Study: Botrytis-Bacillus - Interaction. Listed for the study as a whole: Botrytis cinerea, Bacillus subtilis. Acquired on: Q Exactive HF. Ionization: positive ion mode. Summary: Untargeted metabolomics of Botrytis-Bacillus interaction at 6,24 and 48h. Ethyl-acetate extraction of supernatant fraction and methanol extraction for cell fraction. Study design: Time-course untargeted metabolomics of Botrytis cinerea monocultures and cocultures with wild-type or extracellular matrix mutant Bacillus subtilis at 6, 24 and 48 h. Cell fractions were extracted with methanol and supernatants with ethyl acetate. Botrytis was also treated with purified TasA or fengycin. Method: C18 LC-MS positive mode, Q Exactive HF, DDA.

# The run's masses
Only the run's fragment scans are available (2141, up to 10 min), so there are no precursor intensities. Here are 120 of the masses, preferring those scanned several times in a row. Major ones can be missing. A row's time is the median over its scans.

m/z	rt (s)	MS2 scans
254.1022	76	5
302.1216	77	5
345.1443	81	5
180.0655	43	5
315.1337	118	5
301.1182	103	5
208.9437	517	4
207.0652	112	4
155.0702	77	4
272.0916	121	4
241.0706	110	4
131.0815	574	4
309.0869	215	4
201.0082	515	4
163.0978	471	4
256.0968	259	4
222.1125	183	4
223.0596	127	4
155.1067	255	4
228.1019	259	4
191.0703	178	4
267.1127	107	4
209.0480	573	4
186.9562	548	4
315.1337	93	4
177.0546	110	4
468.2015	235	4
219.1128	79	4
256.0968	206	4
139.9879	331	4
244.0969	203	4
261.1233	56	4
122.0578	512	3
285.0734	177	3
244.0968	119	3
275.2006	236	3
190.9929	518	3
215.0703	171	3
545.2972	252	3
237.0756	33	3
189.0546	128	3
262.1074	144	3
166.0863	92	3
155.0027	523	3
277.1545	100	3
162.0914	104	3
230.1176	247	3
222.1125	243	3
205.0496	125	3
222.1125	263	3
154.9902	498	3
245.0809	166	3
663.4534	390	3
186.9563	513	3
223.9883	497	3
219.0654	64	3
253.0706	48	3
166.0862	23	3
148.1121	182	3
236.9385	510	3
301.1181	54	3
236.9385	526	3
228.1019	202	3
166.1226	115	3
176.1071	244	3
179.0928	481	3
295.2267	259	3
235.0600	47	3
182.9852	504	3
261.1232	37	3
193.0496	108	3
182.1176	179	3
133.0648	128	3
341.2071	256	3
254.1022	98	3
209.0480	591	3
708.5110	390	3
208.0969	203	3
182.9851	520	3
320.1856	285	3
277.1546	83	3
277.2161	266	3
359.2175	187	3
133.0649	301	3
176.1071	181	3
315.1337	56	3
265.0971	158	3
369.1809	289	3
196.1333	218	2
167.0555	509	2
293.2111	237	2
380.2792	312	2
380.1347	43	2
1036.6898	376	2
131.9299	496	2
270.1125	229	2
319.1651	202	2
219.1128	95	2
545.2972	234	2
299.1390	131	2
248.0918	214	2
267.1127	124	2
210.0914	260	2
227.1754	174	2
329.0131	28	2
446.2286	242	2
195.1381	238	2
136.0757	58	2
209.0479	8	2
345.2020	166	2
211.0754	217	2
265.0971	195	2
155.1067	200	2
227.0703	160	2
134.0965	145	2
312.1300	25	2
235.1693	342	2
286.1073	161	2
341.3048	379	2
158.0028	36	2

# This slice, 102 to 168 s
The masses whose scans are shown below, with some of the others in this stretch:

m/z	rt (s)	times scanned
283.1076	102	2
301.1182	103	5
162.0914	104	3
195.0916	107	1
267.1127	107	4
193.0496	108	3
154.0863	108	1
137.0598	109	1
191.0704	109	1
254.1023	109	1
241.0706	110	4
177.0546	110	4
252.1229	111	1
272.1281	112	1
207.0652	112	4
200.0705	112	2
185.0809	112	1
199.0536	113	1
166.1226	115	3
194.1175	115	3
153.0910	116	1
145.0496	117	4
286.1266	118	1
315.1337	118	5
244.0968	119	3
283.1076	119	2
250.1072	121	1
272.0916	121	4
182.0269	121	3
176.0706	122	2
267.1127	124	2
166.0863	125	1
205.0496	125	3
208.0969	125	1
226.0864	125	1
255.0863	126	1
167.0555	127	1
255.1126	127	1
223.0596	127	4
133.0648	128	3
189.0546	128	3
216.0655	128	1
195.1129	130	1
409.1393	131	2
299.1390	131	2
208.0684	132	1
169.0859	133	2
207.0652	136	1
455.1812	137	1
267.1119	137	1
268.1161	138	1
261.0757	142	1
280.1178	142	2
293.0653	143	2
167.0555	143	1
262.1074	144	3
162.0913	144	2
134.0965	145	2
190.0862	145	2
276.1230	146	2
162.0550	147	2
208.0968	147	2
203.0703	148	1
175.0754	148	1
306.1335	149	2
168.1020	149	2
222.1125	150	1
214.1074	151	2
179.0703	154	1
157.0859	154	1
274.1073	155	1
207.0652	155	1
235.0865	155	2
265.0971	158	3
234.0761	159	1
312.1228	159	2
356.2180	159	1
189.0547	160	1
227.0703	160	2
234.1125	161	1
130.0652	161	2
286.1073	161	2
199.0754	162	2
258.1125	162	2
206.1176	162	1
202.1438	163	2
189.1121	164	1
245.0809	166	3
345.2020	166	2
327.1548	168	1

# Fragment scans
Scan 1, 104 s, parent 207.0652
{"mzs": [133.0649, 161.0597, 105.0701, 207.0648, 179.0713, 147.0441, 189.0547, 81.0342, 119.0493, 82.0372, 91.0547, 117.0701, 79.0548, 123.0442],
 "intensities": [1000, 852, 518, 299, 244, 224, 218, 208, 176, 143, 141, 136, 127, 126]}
Ion formula C11H11O4+; adduct and structure open.
Peaks:
- 207.0648 C11H11O4+ precursor
- 189.0547 C11H9O3+ (loss of H2O)
- 179.0713 C10H11O3+ (loss of CO)
- 161.0597 C10H9O2+ (loss of CH2O2)
- 147.0441 C9H7O2+ (loss of C2H4O2)
- 133.0649 C9H9O+ (loss of C2H2O3)
- 123.0442 C7H7O2+ (loss of C4H4O2)
- 119.0493 C8H7O+ (loss of C3H4O3)
- 117.0701 C9H9+ (loss of C2H2O4)
- 105.0701 C8H9+ (loss of C3H2O4)
- 91.0547 C7H7+ (loss of C4H4O4)
- 81.0342 C5H5O+ (loss of C6H6O3)
- 79.0548 C6H7+ (loss of C5H4O4)

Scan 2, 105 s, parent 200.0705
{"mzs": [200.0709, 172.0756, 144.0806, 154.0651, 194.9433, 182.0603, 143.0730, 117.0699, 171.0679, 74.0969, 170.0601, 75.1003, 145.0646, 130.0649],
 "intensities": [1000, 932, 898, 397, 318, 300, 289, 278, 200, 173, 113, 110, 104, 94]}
Ion formula C12H10NO2+; adduct and structure open.
Peaks:
- 200.0709 C12H10NO2+ precursor
- 182.0603 C12H8NO+ (loss of H2O)
- 172.0756 C11H10NO+ (loss of CO)
- 171.0679 C11H9NO+•
- 170.0601 C11H8NO+ (loss of CH2O)
- 154.0651 C11H8N+ (loss of CH2O2)
- 145.0646 C10H9O+ (loss of C2HNO)
- 144.0806 C10H10N+ (loss of C2O2)
- 143.0730 C10H9N+•
- 130.0649 C9H8N+ (loss of C3H2O2)
- 117.0699 C9H9+ (loss of C3HNO2)

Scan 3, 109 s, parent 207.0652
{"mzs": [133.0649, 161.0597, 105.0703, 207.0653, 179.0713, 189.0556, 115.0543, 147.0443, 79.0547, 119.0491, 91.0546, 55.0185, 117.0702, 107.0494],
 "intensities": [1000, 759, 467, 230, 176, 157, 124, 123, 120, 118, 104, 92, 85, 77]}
Level 3: related to the [M+H-H2O]+ ion of Sinapyl alcohol, COc1cc(C=CCO)cc(OC)c1O, with +O -H2 (+13.9793 Da). (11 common, 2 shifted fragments) Ion formula C11H11O4+. Treat the relationship as a lead only.
Peaks:
- 207.0653 C11H11O4+ precursor
- 179.0713 C10H11O3+ (loss of CO)
- 161.0597 C10H9O2+ (loss of CH2O2)
- 147.0443 C9H7O2+ (loss of C2H4O2)
- 133.0649 C9H9O+ (loss of C2H2O3)
- 119.0491 C8H7O+ (loss of C3H4O3)
- 115.0543 C9H7+ (loss of C2H4O4)
- 107.0494 C7H7O+ (loss of C4H4O3)
- 105.0703 C8H9+ (loss of C3H2O4)
- 91.0546 C7H7+ (loss of C4H4O4)
- 79.0547 C6H7+ (loss of C5H4O4)
- 55.0185 C3H3O+ (loss of C8H8O3)

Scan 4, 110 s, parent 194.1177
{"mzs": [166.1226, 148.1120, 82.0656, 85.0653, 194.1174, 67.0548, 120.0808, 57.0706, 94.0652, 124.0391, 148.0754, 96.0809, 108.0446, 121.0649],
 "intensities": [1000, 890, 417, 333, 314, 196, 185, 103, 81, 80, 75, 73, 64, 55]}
Ion formula C11H16NO2+; adduct and structure open.
Peaks:
- 194.1174 C11H16NO2+ precursor
- 166.1226 C10H16NO+ (loss of CO)
- 148.1120 C10H14N+ (loss of CH2O2)
- 148.0754 C9H10NO+ (loss of C2H6O)
- 124.0391 C6H6NO2+ (loss of C5H10)
- 121.0649 C8H9O+ (loss of C3H7NO)
- 120.0808 C8H10N+ (loss of C3H6O2)
- 108.0446 C6H6NO+ (loss of C5H10O)
- 96.0809 C6H10N+ (loss of C5H6O2)
- 94.0652 C6H8N+ (loss of C5H8O2)
- 85.0653 C5H9O+ (loss of C6H7NO)
- 82.0656 C5H8N+ (loss of C6H8O2)
- 67.0548 C5H7+ (loss of C6H9NO2)
- 57.0706 C4H9+ (loss of C7H7NO2)

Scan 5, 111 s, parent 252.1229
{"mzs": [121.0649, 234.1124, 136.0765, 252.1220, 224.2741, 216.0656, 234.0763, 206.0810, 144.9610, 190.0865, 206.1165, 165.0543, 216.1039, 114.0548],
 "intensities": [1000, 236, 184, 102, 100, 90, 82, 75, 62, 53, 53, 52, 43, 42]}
C13H18NO4+; most likely C13H17NO4 as [M+H]+. No structure assigned.
Possible structures for C13H17NO4 [M+H]+ (probability):
- 0.20 5-[2-(4-hydroxyphenyl)ethylamino]-5-oxopentanoic acid, O=C(O)CCCC(=O)NCCc1ccc(O)cc1 (in silico)
- 0.80 something else
Peaks:
- 252.1220 C13H18NO4+ precursor
- 234.1124 C13H16NO3+ (loss of H2O)
- 206.0810 C11H12NO3+ (loss of C2H6O)
- 190.0865 C11H12NO2+ (loss of C2H6O2)
- 165.0543 C9H9O3+ (loss of C4H9NO)
- 136.0765 C8H10NO+ (loss of C5H8O3)
- 121.0649 C8H9O+ (loss of C5H9NO3)
- 114.0548 C5H8NO2+ (loss of C8H10O2)

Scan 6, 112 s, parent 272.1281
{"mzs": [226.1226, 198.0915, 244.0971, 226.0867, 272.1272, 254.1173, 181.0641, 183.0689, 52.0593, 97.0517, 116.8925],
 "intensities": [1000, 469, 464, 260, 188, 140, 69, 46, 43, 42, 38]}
C16H18NO3+; most likely C16H17NO3 as [M+H]+. No structure assigned.
Peaks:
- 272.1272 C16H18NO3+ precursor
- 254.1173 C16H16NO2+ (loss of H2O)
- 244.0971 C14H14NO3+ (loss of C2H4)
- 226.1226 C15H16NO+ (loss of CH2O2)
- 226.0867 C14H12NO2+ (loss of C2H6O)
- 198.0915 C13H12NO+ (loss of C3H6O2)

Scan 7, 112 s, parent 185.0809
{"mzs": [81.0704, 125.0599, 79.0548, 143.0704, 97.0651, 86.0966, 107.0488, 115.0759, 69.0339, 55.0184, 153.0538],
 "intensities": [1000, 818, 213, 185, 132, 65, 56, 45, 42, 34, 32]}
C9H13O4+; most likely C9H12O4 as [M+H]+. No structure assigned.
Possible structures for C9H12O4 [M+H]+ (probability):
- 0.07 COC(=O)C1CCC2CC1C(=O)O2
- 0.04 methyl 2-oxo-2-(2-oxocyclohexyl)acetate, COC(=O)C(=O)C1CCCCC1=O
- 0.04 (3-oxo-2-oxabicyclo[2.2.2]octan-6-yl) acetate, CC(=O)OC1CC2CCC1OC2=O
- 0.04 (7-oxo-6-oxabicyclo[3.2.1]octan-4-yl) acetate, CC(=O)OC1CCC2CC1OC2=O
- 0.81 something else
Peaks:
- 143.0704 C7H11O3+ (loss of C2H2O)
- 125.0599 C7H9O2+ (loss of C2H4O2)
- 115.0759 C6H11O2+ (loss of C3H2O2)
- 107.0488 C7H7O+ (loss of C2H6O3)
- 97.0651 C6H9O+ (loss of C3H4O3)
- 81.0704 C6H9+ (loss of C3H4O4)
- 79.0548 C6H7+ (loss of C3H6O4)
- 69.0339 C4H5O+ (loss of C5H8O3)

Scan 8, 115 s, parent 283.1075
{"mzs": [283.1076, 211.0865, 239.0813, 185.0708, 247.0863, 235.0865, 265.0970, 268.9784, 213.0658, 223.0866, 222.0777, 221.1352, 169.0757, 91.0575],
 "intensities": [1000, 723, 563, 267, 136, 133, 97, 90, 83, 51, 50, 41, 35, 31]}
Ion formula C16H15N2O3+; adduct and structure open.
Peaks:
- 283.1076 C16H15N2O3+ precursor
- 265.0970 C16H13N2O2+ (loss of H2O)
- 247.0863 C16H11N2O+ (loss of 2 H2O)
- 239.0813 C14H11N2O2+ (loss of C2H4O)
- 235.0865 C15H11N2O+ (loss of CH4O2)
- 223.0866 C14H11N2O+ (loss of C2H4O2)
- 213.0658 C12H9N2O2+ (loss of C4H6O)
- 211.0865 C13H11N2O+ (loss of C3H4O2)
- 185.0708 C11H9N2O+ (loss of C5H6O2)
- 169.0757 C11H9N2+ (loss of C5H6O3)

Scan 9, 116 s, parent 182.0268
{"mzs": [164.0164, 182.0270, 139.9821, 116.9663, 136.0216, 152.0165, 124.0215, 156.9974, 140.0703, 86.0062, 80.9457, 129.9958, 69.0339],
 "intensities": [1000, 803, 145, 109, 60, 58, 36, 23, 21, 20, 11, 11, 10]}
C8H8NO2S+; most likely C8H7NO2S as [M+H]+. No structure assigned.
Possible structures for C8H7NO2S [M+H]+ (probability):
- 0.21 OCc1ccc(-c2nccs2)o1 (in silico)
- 0.79 something else
Peaks:
- 182.0270 C8H8NO2S+ precursor
- 164.0164 C8H6NOS+ (loss of H2O)
- 152.0165 C7H6NOS+ (loss of CH2O)
- 136.0216 C7H6NS+ (loss of CH2O2)

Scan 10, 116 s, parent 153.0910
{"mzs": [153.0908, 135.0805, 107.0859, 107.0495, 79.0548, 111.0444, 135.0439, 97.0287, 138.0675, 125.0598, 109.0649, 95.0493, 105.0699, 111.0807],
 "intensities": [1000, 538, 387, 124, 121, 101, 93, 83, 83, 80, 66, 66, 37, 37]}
Ion formula C9H13O2+; adduct and structure open.
Peaks:
- 153.0908 C9H13O2+ precursor
- 138.0675 C8H10O2+•
- 135.0805 C9H11O+ (loss of H2O)
- 125.0598 C7H9O2+ (loss of C2H4)
- 111.0807 C7H11O+ (loss of C2H2O)
- 111.0444 C6H7O2+ (loss of C3H6)
- 109.0649 C7H9O+ (loss of C2H4O)
- 107.0859 C8H11+ (loss of CH2O2)
- 107.0495 C7H7O+ (loss of C2H6O)
- 105.0699 C8H9+ (loss of CH4O2)
- 97.0287 C5H5O2+ (loss of C4H8)
- 95.0493 C6H7O+ (loss of C3H6O)
- 79.0548 C6H7+ (loss of C3H6O2)

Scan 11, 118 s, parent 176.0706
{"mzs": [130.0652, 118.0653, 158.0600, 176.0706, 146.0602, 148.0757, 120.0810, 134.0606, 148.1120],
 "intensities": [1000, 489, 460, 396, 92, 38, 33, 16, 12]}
Ion formula C10H10NO2+; adduct and structure open. Possibly formed in the source.
Peaks:
- 176.0706 C10H10NO2+ precursor
- 158.0600 C10H8NO+ (loss of H2O)
- 146.0602 C9H8NO+ (loss of CH2O)
- 130.0652 C9H8N+ (loss of CH2O2)
- 118.0653 C8H8N+ (loss of C2H2O2)

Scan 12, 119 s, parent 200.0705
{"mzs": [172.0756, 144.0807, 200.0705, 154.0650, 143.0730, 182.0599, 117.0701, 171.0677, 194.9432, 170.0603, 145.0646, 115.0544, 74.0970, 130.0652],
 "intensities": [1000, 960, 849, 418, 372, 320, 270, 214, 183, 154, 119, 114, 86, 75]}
Ion formula C12H10NO2+; adduct and structure open.
Peaks:
- 200.0705 C12H10NO2+ precursor
- 182.0599 C12H8NO+ (loss of H2O)
- 172.0756 C11H10NO+ (loss of CO)
- 171.0677 C11H9NO+•
- 170.0603 C11H8NO+ (loss of CH2O)
- 154.0650 C11H8N+ (loss of CH2O2)
- 145.0646 C10H9O+ (loss of C2HNO)
- 144.0807 C10H10N+ (loss of C2O2)
- 143.0730 C10H9N+•
- 130.0652 C9H8N+ (loss of C3H2O2)
- 117.0701 C9H9+ (loss of C3HNO2)
- 115.0544 C9H7+ (loss of C3H3NO2)

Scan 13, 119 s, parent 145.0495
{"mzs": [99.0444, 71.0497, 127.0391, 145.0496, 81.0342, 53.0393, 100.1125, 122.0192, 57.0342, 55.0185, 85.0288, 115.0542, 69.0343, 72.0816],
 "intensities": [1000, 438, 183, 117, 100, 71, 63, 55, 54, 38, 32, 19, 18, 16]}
Ion formula C6H9O4+; adduct and structure open. Possibly formed in the source.
Peaks:
- 145.0496 C6H9O4+ precursor
- 127.0391 C6H7O3+ (loss of H2O)
- 99.0444 C5H7O2+ (loss of CH2O2)
- 81.0342 C5H5O+ (loss of CH2O2 + H2O)
- 71.0497 C4H7O+ (loss of C2H2O3)
- 57.0342 C3H5O+ (loss of C3H4O3)
- 53.0393 C4H5+ (loss of C2H4O4)

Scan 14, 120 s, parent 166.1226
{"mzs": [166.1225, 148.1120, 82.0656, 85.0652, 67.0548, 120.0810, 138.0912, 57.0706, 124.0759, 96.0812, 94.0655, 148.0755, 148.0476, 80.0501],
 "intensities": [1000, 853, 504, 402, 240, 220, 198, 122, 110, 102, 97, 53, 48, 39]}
Ion formula C10H16NO+; adduct and structure open.
Peaks:
- 166.1225 C10H16NO+ precursor
- 148.1120 C10H14N+ (loss of H2O)
- 138.0912 C8H12NO+ (loss of C2H4)
- 124.0759 C7H10NO+ (loss of C3H6)
- 120.0810 C8H10N+ (loss of C2H6O)
- 96.0812 C6H10N+ (loss of C4H6O)
- 94.0655 C6H8N+ (loss of C4H8O)
- 85.0652 C5H9O+ (loss of C5H7N)
- 82.0656 C5H8N+ (loss of C5H8O)
- 80.0501 C5H6N+ (loss of C5H10O)
- 67.0548 C5H7+ (loss of C5H9NO)
- 57.0706 C4H9+ (loss of C6H7NO)

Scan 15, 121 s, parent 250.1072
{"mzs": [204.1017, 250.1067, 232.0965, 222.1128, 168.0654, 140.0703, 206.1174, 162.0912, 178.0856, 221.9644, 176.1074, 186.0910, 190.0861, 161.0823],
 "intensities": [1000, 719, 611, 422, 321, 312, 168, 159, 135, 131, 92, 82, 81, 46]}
Ion formula C13H16NO4+; adduct and structure open.
Peaks:
- 250.1067 C13H16NO4+ precursor
- 232.0965 C13H14NO3+ (loss of H2O)
- 222.1128 C12H16NO3+ (loss of CO)
- 206.1174 C12H16NO2+ (loss of CO2)
- 204.1017 C12H14NO2+ (loss of CH2O2)
- 190.0861 C11H12NO2+ (loss of C2H4O2)
- 186.0910 C12H12NO+ (loss of CH2O2 + H2O)
- 178.0856 C10H12NO2+ (loss of C3H4O2)
- 176.1074 C11H14NO+ (loss of C2H2O3)
- 168.0654 C8H10NO3+ (loss of C5H6O)
- 162.0912 C10H12NO+ (loss of C3H4O3)
- 140.0703 C7H10NO2+ (loss of C6H6O2)

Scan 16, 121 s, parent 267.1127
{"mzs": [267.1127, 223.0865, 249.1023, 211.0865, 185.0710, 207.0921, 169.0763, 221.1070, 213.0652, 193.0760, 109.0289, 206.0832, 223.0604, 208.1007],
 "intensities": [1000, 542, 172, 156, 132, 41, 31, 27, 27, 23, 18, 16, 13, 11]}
Ion formula C16H15N2O2+; adduct and structure open.
Peaks:
- 267.1127 C16H15N2O2+ precursor
- 249.1023 C16H13N2O+ (loss of H2O)
- 223.0865 C14H11N2O+ (loss of C2H4O)
- 221.1070 C15H13N2+ (loss of CH2O2)
- 211.0865 C13H11N2O+ (loss of C3H4O)
- 207.0921 C14H11N2+ (loss of C2H4O2)
- 193.0760 C13H9N2+ (loss of C3H6O2)
- 185.0710 C11H9N2O+ (loss of C5H6O)
- 169.0763 C11H9N2+ (loss of C5H6O2)

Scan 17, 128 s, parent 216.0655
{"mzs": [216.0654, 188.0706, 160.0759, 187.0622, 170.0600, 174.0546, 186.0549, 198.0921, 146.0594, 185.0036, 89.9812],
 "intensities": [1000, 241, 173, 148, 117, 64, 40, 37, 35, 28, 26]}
C12H10NO3+; most likely C12H9NO3 as [M+H]+. No structure assigned.
Peaks:
- 216.0654 C12H10NO3+ precursor
- 188.0706 C11H10NO2+ (loss of CO)
- 187.0622 C11H9NO2+•
- 186.0549 C11H8NO2+ (loss of CH2O)
- 174.0546 C10H8NO2+ (loss of C2H2O)
- 170.0600 C11H8NO+ (loss of CH2O2)
- 160.0759 C10H10NO+ (loss of C2O2)
- 146.0594 C9H8NO+ (loss of C3H2O2)

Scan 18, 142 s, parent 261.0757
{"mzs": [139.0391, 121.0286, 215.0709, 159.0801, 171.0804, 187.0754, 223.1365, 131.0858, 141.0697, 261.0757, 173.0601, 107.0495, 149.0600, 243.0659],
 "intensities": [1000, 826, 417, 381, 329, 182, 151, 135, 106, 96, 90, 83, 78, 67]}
C14H13O5+; most likely C14H12O5 as [M+H]+. No structure assigned.
Peaks:
- 261.0757 C14H13O5+ precursor
- 243.0659 C14H11O4+ (loss of H2O)
- 215.0709 C13H11O3+ (loss of CH2O2)
- 187.0754 C12H11O2+ (loss of C2H2O3)
- 173.0601 C11H9O2+ (loss of C3H4O3)
- 171.0804 C12H11O+ (loss of C2H2O4)
- 159.0801 C11H11O+ (loss of C3H2O4)
- 149.0600 C9H9O2+ (loss of C5H4O3)
- 141.0697 C11H9+ (loss of C3H4O5)
- 139.0391 C7H7O3+ (loss of C7H6O2)
- 131.0858 C10H11+ (loss of C4H2O5)
- 121.0286 C7H5O2+ (loss of C7H8O3)
- 107.0495 C7H7O+ (loss of C7H6O4)

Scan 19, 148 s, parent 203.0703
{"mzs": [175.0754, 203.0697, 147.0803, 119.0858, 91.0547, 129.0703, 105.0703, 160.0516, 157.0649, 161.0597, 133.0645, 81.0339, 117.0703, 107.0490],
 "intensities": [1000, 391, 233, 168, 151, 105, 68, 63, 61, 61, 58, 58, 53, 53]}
Ion formula C12H11O3+; adduct and structure open.
Peaks:
- 203.0697 C12H11O3+ precursor
- 175.0754 C11H11O2+ (loss of CO)
- 161.0597 C10H9O2+ (loss of C2H2O)
- 157.0649 C11H9O+ (loss of CH2O2)
- 147.0803 C10H11O+ (loss of C2O2)
- 133.0645 C9H9O+ (loss of C3H2O2)
- 129.0703 C10H9+ (loss of C2H2O3)
- 119.0858 C9H11+ (loss of C3O3)
- 117.0703 C9H9+ (loss of C3H2O3)
- 107.0490 C7H7O+ (loss of C5H4O2)
- 105.0703 C8H9+ (loss of C4H2O3)
- 91.0547 C7H7+ (loss of C5H4O3)
- 81.0339 C5H5O+ (loss of C7H6O2)

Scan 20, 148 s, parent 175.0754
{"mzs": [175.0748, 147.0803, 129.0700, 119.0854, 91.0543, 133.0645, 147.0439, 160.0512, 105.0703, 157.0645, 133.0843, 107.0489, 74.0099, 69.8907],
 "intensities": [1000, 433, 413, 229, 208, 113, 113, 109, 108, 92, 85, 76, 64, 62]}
Ion formula C11H11O2+; adduct and structure open. This scan alone may not settle the call.
Peaks:
- 175.0748 C11H11O2+ precursor
- 160.0512 C10H8O2+•
- 157.0645 C11H9O+ (loss of H2O)
- 147.0803 C10H11O+ (loss of CO)
- 147.0439 C9H7O2+ (loss of C2H4)
- 133.0645 C9H9O+ (loss of C2H2O)
- 129.0700 C10H9+ (loss of CH2O2)
- 119.0854 C9H11+ (loss of C2O2)
- 107.0489 C7H7O+ (loss of C4H4O)
- 105.0703 C8H9+ (loss of C3H2O2)
- 91.0543 C7H7+ (loss of C4H4O2)

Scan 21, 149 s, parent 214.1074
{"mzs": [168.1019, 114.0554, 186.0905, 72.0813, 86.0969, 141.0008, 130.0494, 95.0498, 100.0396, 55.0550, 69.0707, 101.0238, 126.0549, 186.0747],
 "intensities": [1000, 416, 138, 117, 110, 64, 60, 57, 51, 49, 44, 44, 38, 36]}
Ion formula C10H16NO4+; adduct and structure open.
Peaks:
- 168.1019 C9H14NO2+ (loss of CH2O2)
- 130.0494 C5H8NO3+ (loss of C5H8O)
- 114.0554 C5H8NO2+ (loss of C5H8O2)
- 101.0238 C4H5O3+ (loss of C6H11NO)
- 100.0396 C4H6NO2+ (loss of C6H10O2)
- 95.0498 C6H7O+ (loss of C4H9NO3)
- 86.0969 C5H12N+ (loss of C5H4O4)
- 72.0813 C4H10N+ (loss of C6H6O4)
- 69.0707 C5H9+ (loss of C5H7NO4)
- 55.0550 C4H7+ (loss of C6H9NO4)

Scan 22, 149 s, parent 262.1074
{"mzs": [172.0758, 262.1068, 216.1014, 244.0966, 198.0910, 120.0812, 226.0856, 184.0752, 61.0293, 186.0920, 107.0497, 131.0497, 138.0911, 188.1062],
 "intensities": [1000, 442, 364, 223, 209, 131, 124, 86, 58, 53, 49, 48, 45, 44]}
Ion formula C14H16NO4+; adduct and structure open. Likely class: Carboxylic acids and derivatives.
Peaks:
- 262.1068 C14H16NO4+ precursor
- 244.0966 C14H14NO3+ (loss of H2O)
- 216.1014 C13H14NO2+ (loss of CH2O2)
- 198.0910 C13H12NO+ (loss of CH2O2 + H2O)
- 186.0920 C12H12NO+ (loss of C2H4O3)
- 184.0752 C12H10NO+ (loss of C2H6O3)
- 172.0758 C11H10NO+ (loss of C3H6O3)
- 138.0911 C8H12NO+ (loss of C6H4O3)
- 131.0497 C9H7O+ (loss of C5H9NO3)
- 120.0812 C8H10N+ (loss of C6H6O4)
- 107.0497 C7H7O+ (loss of C7H9NO3)
- 61.0293 C2H5O2+

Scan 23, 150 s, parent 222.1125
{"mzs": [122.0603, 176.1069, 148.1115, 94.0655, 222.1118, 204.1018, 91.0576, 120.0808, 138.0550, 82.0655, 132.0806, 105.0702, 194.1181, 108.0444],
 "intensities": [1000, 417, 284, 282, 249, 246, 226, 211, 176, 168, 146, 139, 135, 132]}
C12H16NO3+; most likely C12H15NO3 as [M+H]+. No structure assigned.
Peaks:
- 222.1118 C12H16NO3+ precursor
- 204.1018 C12H14NO2+ (loss of H2O)
- 194.1181 C11H16NO2+ (loss of CO)
- 176.1069 C11H14NO+ (loss of CH2O2)
- 148.1115 C10H14N+ (loss of C2H2O3)
- 138.0550 C7H8NO2+ (loss of C5H8O)
- 132.0806 C9H10N+ (loss of C3H6O3)
- 122.0603 C7H8NO+ (loss of C5H8O2)
- 120.0808 C8H10N+ (loss of C4H6O3)
- 108.0444 C6H6NO+ (loss of C6H10O2)
- 105.0702 C8H9+ (loss of C4H7NO3)
- 94.0655 C6H8N+ (loss of C6H8O3)
- 82.0655 C5H8N+ (loss of C7H8O3)

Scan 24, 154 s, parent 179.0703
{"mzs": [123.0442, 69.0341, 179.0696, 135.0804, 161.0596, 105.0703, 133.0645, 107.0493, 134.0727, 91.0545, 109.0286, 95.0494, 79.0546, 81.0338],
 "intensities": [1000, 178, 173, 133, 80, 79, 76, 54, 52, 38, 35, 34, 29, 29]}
Ion formula C10H11O3+; adduct and structure open.
Peaks:
- 179.0696 C10H11O3+ precursor
- 161.0596 C10H9O2+ (loss of H2O)
- 135.0804 C9H11O+ (loss of CO2)
- 133.0645 C9H9O+ (loss of CH2O2)
- 123.0442 C7H7O2+ (loss of C3H4O)
- 107.0493 C7H7O+ (loss of C3H4O2)
- 105.0703 C8H9+ (loss of C2H2O3)
- 69.0341 C4H5O+ (loss of C6H6O2)

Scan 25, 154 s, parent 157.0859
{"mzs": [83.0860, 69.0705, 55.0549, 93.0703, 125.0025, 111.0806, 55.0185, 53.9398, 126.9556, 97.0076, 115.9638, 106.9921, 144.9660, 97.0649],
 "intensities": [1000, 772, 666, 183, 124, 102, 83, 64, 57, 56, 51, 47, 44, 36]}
Ion formula C8H13O3+; adduct and structure open.
Peaks:
- 111.0806 C7H11O+ (loss of CH2O2)
- 93.0703 C7H9+ (loss of CH2O2 + H2O)
- 83.0860 C6H11+ (loss of C2H2O3)
- 69.0705 C5H9+ (loss of C3H4O3)
- 55.0549 C4H7+ (loss of C4H6O3)
- 55.0185 C3H3O+ (loss of C5H10O2)

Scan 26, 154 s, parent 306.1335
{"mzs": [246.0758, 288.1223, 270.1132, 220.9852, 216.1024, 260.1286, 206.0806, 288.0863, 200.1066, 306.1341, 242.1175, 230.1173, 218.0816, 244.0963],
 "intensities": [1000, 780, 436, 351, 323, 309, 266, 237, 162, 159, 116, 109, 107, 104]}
Ion formula C16H20NO5+; adduct and structure open.
Peaks:
- 306.1341 C16H20NO5+ precursor
- 270.1132 C16H16NO3+ (loss of 2 H2O)
- 260.1286 C15H18NO3+ (loss of CH2O2)
- 246.0758 C13H12NO4+ (loss of C3H8O)
- 242.1175 C15H16NO2+ (loss of CH2O2 + H2O)
- 230.1173 C14H16NO2+ (loss of C2H4O3)
- 218.0816 C12H12NO3+ (loss of C4H8O2)
- 216.1024 C13H14NO2+ (loss of C3H6O3)
- 206.0806 C11H12NO3+ (loss of C5H8O2)
- 200.1066 C13H14NO+ (loss of C3H6O4)

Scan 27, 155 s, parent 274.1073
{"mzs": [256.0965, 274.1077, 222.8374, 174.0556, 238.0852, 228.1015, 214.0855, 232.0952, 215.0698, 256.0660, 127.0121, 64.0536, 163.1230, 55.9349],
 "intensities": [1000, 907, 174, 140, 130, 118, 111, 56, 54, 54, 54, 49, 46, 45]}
Ion formula C15H16NO4+; adduct and structure open. This ion alone may not settle the call.
Peaks:
- 274.1077 C15H16NO4+ precursor
- 256.0965 C15H14NO3+ (loss of H2O)
- 228.1015 C14H14NO2+ (loss of CH2O2)
- 215.0698 C13H11O3+ (loss of C2H5NO)
- 174.0556 C10H8NO2+ (loss of C5H8O2)

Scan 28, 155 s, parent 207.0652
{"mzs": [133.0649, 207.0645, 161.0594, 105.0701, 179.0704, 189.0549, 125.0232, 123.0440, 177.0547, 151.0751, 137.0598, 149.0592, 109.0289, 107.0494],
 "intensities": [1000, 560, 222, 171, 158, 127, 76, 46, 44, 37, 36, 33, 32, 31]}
Ion formula C11H11O4+; adduct and structure open.
Peaks:
- 207.0645 C11H11O4+ precursor
- 189.0549 C11H9O3+ (loss of H2O)
- 179.0704 C10H11O3+ (loss of CO)
- 177.0547 C10H9O3+ (loss of CH2O)
- 161.0594 C10H9O2+ (loss of CH2O2)
- 133.0649 C9H9O+ (loss of C2H2O3)
- 125.0232 C6H5O3+ (loss of C5H6O)
- 123.0440 C7H7O2+ (loss of C4H4O2)
- 105.0701 C8H9+ (loss of C3H2O4)

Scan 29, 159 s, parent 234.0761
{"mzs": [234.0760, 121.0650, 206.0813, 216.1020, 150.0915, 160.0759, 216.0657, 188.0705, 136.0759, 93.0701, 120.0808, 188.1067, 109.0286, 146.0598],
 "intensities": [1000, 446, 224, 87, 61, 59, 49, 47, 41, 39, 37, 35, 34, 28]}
Ion formula C12H12NO4+; adduct and structure open.
Peaks:
- 234.0760 C12H12NO4+ precursor
- 216.0657 C12H10NO3+ (loss of H2O)
- 206.0813 C11H12NO3+ (loss of CO)
- 188.0705 C11H10NO2+ (loss of CH2O2)
- 160.0759 C10H10NO+ (loss of C2H2O3)
- 150.0915 C9H12NO+ (loss of C3O3)
- 146.0598 C9H8NO+ (loss of C3H4O3)
- 136.0759 C8H10NO+ (loss of C4H2O3)
- 121.0650 C8H9O+ (loss of C4H3NO3)
- 120.0808 C8H10N+ (loss of C4H2O4)
- 109.0286 C6H5O2+ (loss of C6H7NO2)
- 93.0701 C7H9+ (loss of C5H3NO4)

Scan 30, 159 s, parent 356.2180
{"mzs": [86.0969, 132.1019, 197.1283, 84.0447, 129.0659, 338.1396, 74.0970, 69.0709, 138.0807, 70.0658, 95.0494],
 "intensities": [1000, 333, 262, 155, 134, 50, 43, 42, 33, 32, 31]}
Ion formula C17H30N3O5+; adduct and structure open.
Peaks:
- 197.1283 C10H17N2O2+ (loss of C7H13NO3)
- 132.1019 C6H14NO2+
- 129.0659 C5H9N2O2+
- 86.0969 C5H12N+
- 84.0447 C4H6NO+
- 74.0970 C4H12N+
- 69.0709 C5H9+

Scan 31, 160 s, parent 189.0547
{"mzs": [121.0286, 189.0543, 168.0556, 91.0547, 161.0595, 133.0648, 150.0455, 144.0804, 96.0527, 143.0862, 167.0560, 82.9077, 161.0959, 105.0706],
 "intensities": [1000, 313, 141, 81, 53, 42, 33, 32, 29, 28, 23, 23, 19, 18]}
Ion formula C11H9O3+; adduct and structure open.
Peaks:
- 189.0543 C11H9O3+ precursor
- 161.0595 C10H9O2+ (loss of CO)
- 133.0648 C9H9O+ (loss of C2O2)
- 121.0286 C7H5O2+ (loss of C4H4O)
- 91.0547 C7H7+ (loss of C4H2O3)

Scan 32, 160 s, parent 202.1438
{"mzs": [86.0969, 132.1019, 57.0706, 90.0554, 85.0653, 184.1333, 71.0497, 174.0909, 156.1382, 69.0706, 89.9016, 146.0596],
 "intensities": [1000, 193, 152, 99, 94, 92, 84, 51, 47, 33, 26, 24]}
C10H20NO3+; most likely C10H19NO3 as [M+H]+. No structure assigned. Likely class: Carboxylic acids and derivatives.
Peaks:
- 184.1333 C10H18NO2+ (loss of H2O)
- 156.1382 C9H18NO+ (loss of CH2O2)
- 132.1019 C6H14NO2+ (loss of C4H6O)
- 90.0554 C3H8NO2+ (loss of C7H12O)
- 86.0969 C5H12N+ (loss of C5H8O3)
- 85.0653 C5H9O+ (loss of C5H11NO2)
- 71.0497 C4H7O+ (loss of C6H13NO2)
- 57.0706 C4H9+ (loss of C6H11NO3)

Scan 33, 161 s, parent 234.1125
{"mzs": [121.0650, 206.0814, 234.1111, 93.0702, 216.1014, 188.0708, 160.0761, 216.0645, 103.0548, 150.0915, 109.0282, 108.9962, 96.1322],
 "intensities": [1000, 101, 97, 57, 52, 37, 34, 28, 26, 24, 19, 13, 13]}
Ion formula C13H16NO3+; adduct and structure open.
Peaks:
- 234.1111 C13H16NO3+ precursor
- 216.1014 C13H14NO2+ (loss of H2O)
- 206.0814 C11H12NO3+ (loss of C2H4)
- 121.0650 C8H9O+ (loss of C5H7NO2)
- 93.0702 C7H9+ (loss of C6H7NO3)

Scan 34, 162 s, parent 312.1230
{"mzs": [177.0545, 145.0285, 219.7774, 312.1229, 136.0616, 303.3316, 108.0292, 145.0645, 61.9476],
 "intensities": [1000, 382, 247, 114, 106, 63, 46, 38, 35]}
Ion formula C18H18NO4+; adduct and structure open.
Peaks:
- 312.1229 C18H18NO4+ precursor
- 177.0545 C10H9O3+ (loss of C8H9NO)
- 145.0285 C9H5O2+ (loss of C9H13NO2)
- 136.0616 C4H10NO4+ (loss of C14H8)
- 108.0292 C2H6NO4+

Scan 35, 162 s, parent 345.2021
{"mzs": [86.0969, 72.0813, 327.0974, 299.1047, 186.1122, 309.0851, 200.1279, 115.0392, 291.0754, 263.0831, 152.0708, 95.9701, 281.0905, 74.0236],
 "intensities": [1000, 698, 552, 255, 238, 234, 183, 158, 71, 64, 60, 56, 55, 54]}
C16H29N2O6+; most likely C16H28N2O6 as [M+H]+. No structure assigned. Likely class: Carboxylic acids and derivatives.
Peaks:
- 200.1279 C10H18NO3+ (loss of C6H11NO3)
- 186.1122 C9H16NO3+ (loss of C7H13NO3)
- 152.0708 C8H10NO2+ (loss of C8H19NO4)
- 115.0392 C5H7O3+
- 86.0969 C5H12N+
- 74.0236 C2H4NO2+
- 72.0813 C4H10N+

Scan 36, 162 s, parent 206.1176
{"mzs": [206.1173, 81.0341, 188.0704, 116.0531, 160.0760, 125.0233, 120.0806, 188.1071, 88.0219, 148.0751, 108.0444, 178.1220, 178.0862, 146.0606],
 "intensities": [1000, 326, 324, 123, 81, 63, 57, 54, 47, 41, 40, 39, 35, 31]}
Ion formula C12H16NO2+; adduct and structure open.
Peaks:
- 206.1173 C12H16NO2+ precursor
- 188.1071 C12H14NO+ (loss of H2O)
- 178.0862 C10H12NO2+ (loss of C2H4)
- 160.0760 C10H10NO+ (loss of C2H6O)
- 148.0751 C9H10NO+ (loss of C3H6O)
- 146.0606 C9H8NO+ (loss of C3H8O)
- 120.0806 C8H10N+ (loss of C4H6O2)
- 108.0444 C6H6NO+ (loss of C6H10O)
- 81.0341 C5H5O+ (loss of C7H11NO)

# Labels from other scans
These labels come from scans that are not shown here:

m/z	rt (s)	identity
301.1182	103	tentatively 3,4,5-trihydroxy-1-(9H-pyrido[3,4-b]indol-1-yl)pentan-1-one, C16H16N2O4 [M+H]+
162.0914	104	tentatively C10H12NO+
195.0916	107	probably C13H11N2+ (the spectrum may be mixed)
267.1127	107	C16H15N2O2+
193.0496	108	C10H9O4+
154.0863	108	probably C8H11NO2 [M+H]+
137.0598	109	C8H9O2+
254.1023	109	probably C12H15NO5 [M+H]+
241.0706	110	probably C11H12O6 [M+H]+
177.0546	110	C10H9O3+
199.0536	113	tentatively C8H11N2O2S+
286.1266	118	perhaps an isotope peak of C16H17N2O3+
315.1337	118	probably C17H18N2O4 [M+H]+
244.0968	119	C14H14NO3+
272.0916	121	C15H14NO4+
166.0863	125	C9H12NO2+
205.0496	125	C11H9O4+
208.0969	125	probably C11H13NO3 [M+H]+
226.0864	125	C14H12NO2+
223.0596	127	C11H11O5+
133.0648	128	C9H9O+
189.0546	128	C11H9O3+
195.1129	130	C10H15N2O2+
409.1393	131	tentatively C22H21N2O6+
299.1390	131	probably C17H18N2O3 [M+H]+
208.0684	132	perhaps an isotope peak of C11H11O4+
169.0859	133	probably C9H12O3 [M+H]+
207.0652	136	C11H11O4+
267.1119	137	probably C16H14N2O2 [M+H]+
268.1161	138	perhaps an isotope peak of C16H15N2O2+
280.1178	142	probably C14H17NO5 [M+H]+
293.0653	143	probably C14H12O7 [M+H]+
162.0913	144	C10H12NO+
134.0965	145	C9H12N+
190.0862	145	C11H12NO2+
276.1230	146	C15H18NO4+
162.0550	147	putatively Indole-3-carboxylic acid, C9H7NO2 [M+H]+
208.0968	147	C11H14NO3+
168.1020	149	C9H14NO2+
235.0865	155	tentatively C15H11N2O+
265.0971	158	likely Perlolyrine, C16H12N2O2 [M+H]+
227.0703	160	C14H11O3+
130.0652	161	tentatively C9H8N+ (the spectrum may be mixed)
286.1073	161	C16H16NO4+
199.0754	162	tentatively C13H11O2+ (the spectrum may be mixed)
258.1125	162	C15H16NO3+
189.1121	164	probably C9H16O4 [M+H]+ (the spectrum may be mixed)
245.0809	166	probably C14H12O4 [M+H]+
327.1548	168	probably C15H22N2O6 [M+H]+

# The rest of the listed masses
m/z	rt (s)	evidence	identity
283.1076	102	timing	probably [M+H-H2O]+ of the molecule that gives 301.1182 (C16H16N2O4)
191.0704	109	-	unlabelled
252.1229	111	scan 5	probably C13H17NO4 [M+H]+
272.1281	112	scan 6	probably C16H17NO3 [M+H]+
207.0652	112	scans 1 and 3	C11H11O4+
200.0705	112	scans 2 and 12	C12H10NO2+
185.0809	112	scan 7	probably C9H12O4 [M+H]+
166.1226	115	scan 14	C10H16NO+
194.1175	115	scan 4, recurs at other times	C11H16NO2+ (perhaps background, or a peak's tail)
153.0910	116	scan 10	C9H13O2+
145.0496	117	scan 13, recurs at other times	C6H9O4+ (perhaps background, or a peak's tail)
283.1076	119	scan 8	C16H15N2O3+
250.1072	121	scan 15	C13H16NO4+
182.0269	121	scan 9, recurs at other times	probably C8H7NO2S [M+H]+ (perhaps background, or a peak's tail)
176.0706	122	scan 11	C10H10NO2+
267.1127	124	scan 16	C16H15N2O2+
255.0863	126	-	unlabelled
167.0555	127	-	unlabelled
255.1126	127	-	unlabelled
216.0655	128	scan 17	probably C12H9NO3 [M+H]+
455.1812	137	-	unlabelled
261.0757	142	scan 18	probably C14H12O5 [M+H]+
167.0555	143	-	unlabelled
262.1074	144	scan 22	C14H16NO4+
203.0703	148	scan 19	C12H11O3+
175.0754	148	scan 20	probably C11H11O2+
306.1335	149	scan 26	C16H20NO5+
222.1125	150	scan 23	probably C12H15NO3 [M+H]+
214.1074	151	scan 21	C10H16NO4+
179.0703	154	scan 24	C10H11O3+
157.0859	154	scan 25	C8H13O3+
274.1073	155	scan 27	probably C15H16NO4+
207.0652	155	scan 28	C11H11O4+
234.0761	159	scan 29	C12H12NO4+
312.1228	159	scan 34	C18H18NO4+
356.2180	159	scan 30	C17H30N3O5+
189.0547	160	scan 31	C11H9O3+
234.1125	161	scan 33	C13H16NO3+
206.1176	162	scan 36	C12H16NO2+
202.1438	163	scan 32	probably C10H19NO3 [M+H]+
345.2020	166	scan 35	probably C16H28N2O6 [M+H]+

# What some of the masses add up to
- At 103 s, 2 masses probably come from one molecule, tentatively 3,4,5-trihydroxy-1-(9H-pyrido[3,4-b]indol-1-yl)pentan-1-one (C16H16N2O4): 301.1182 [M+H]+ and 283.1076 [M+H-H2O]+.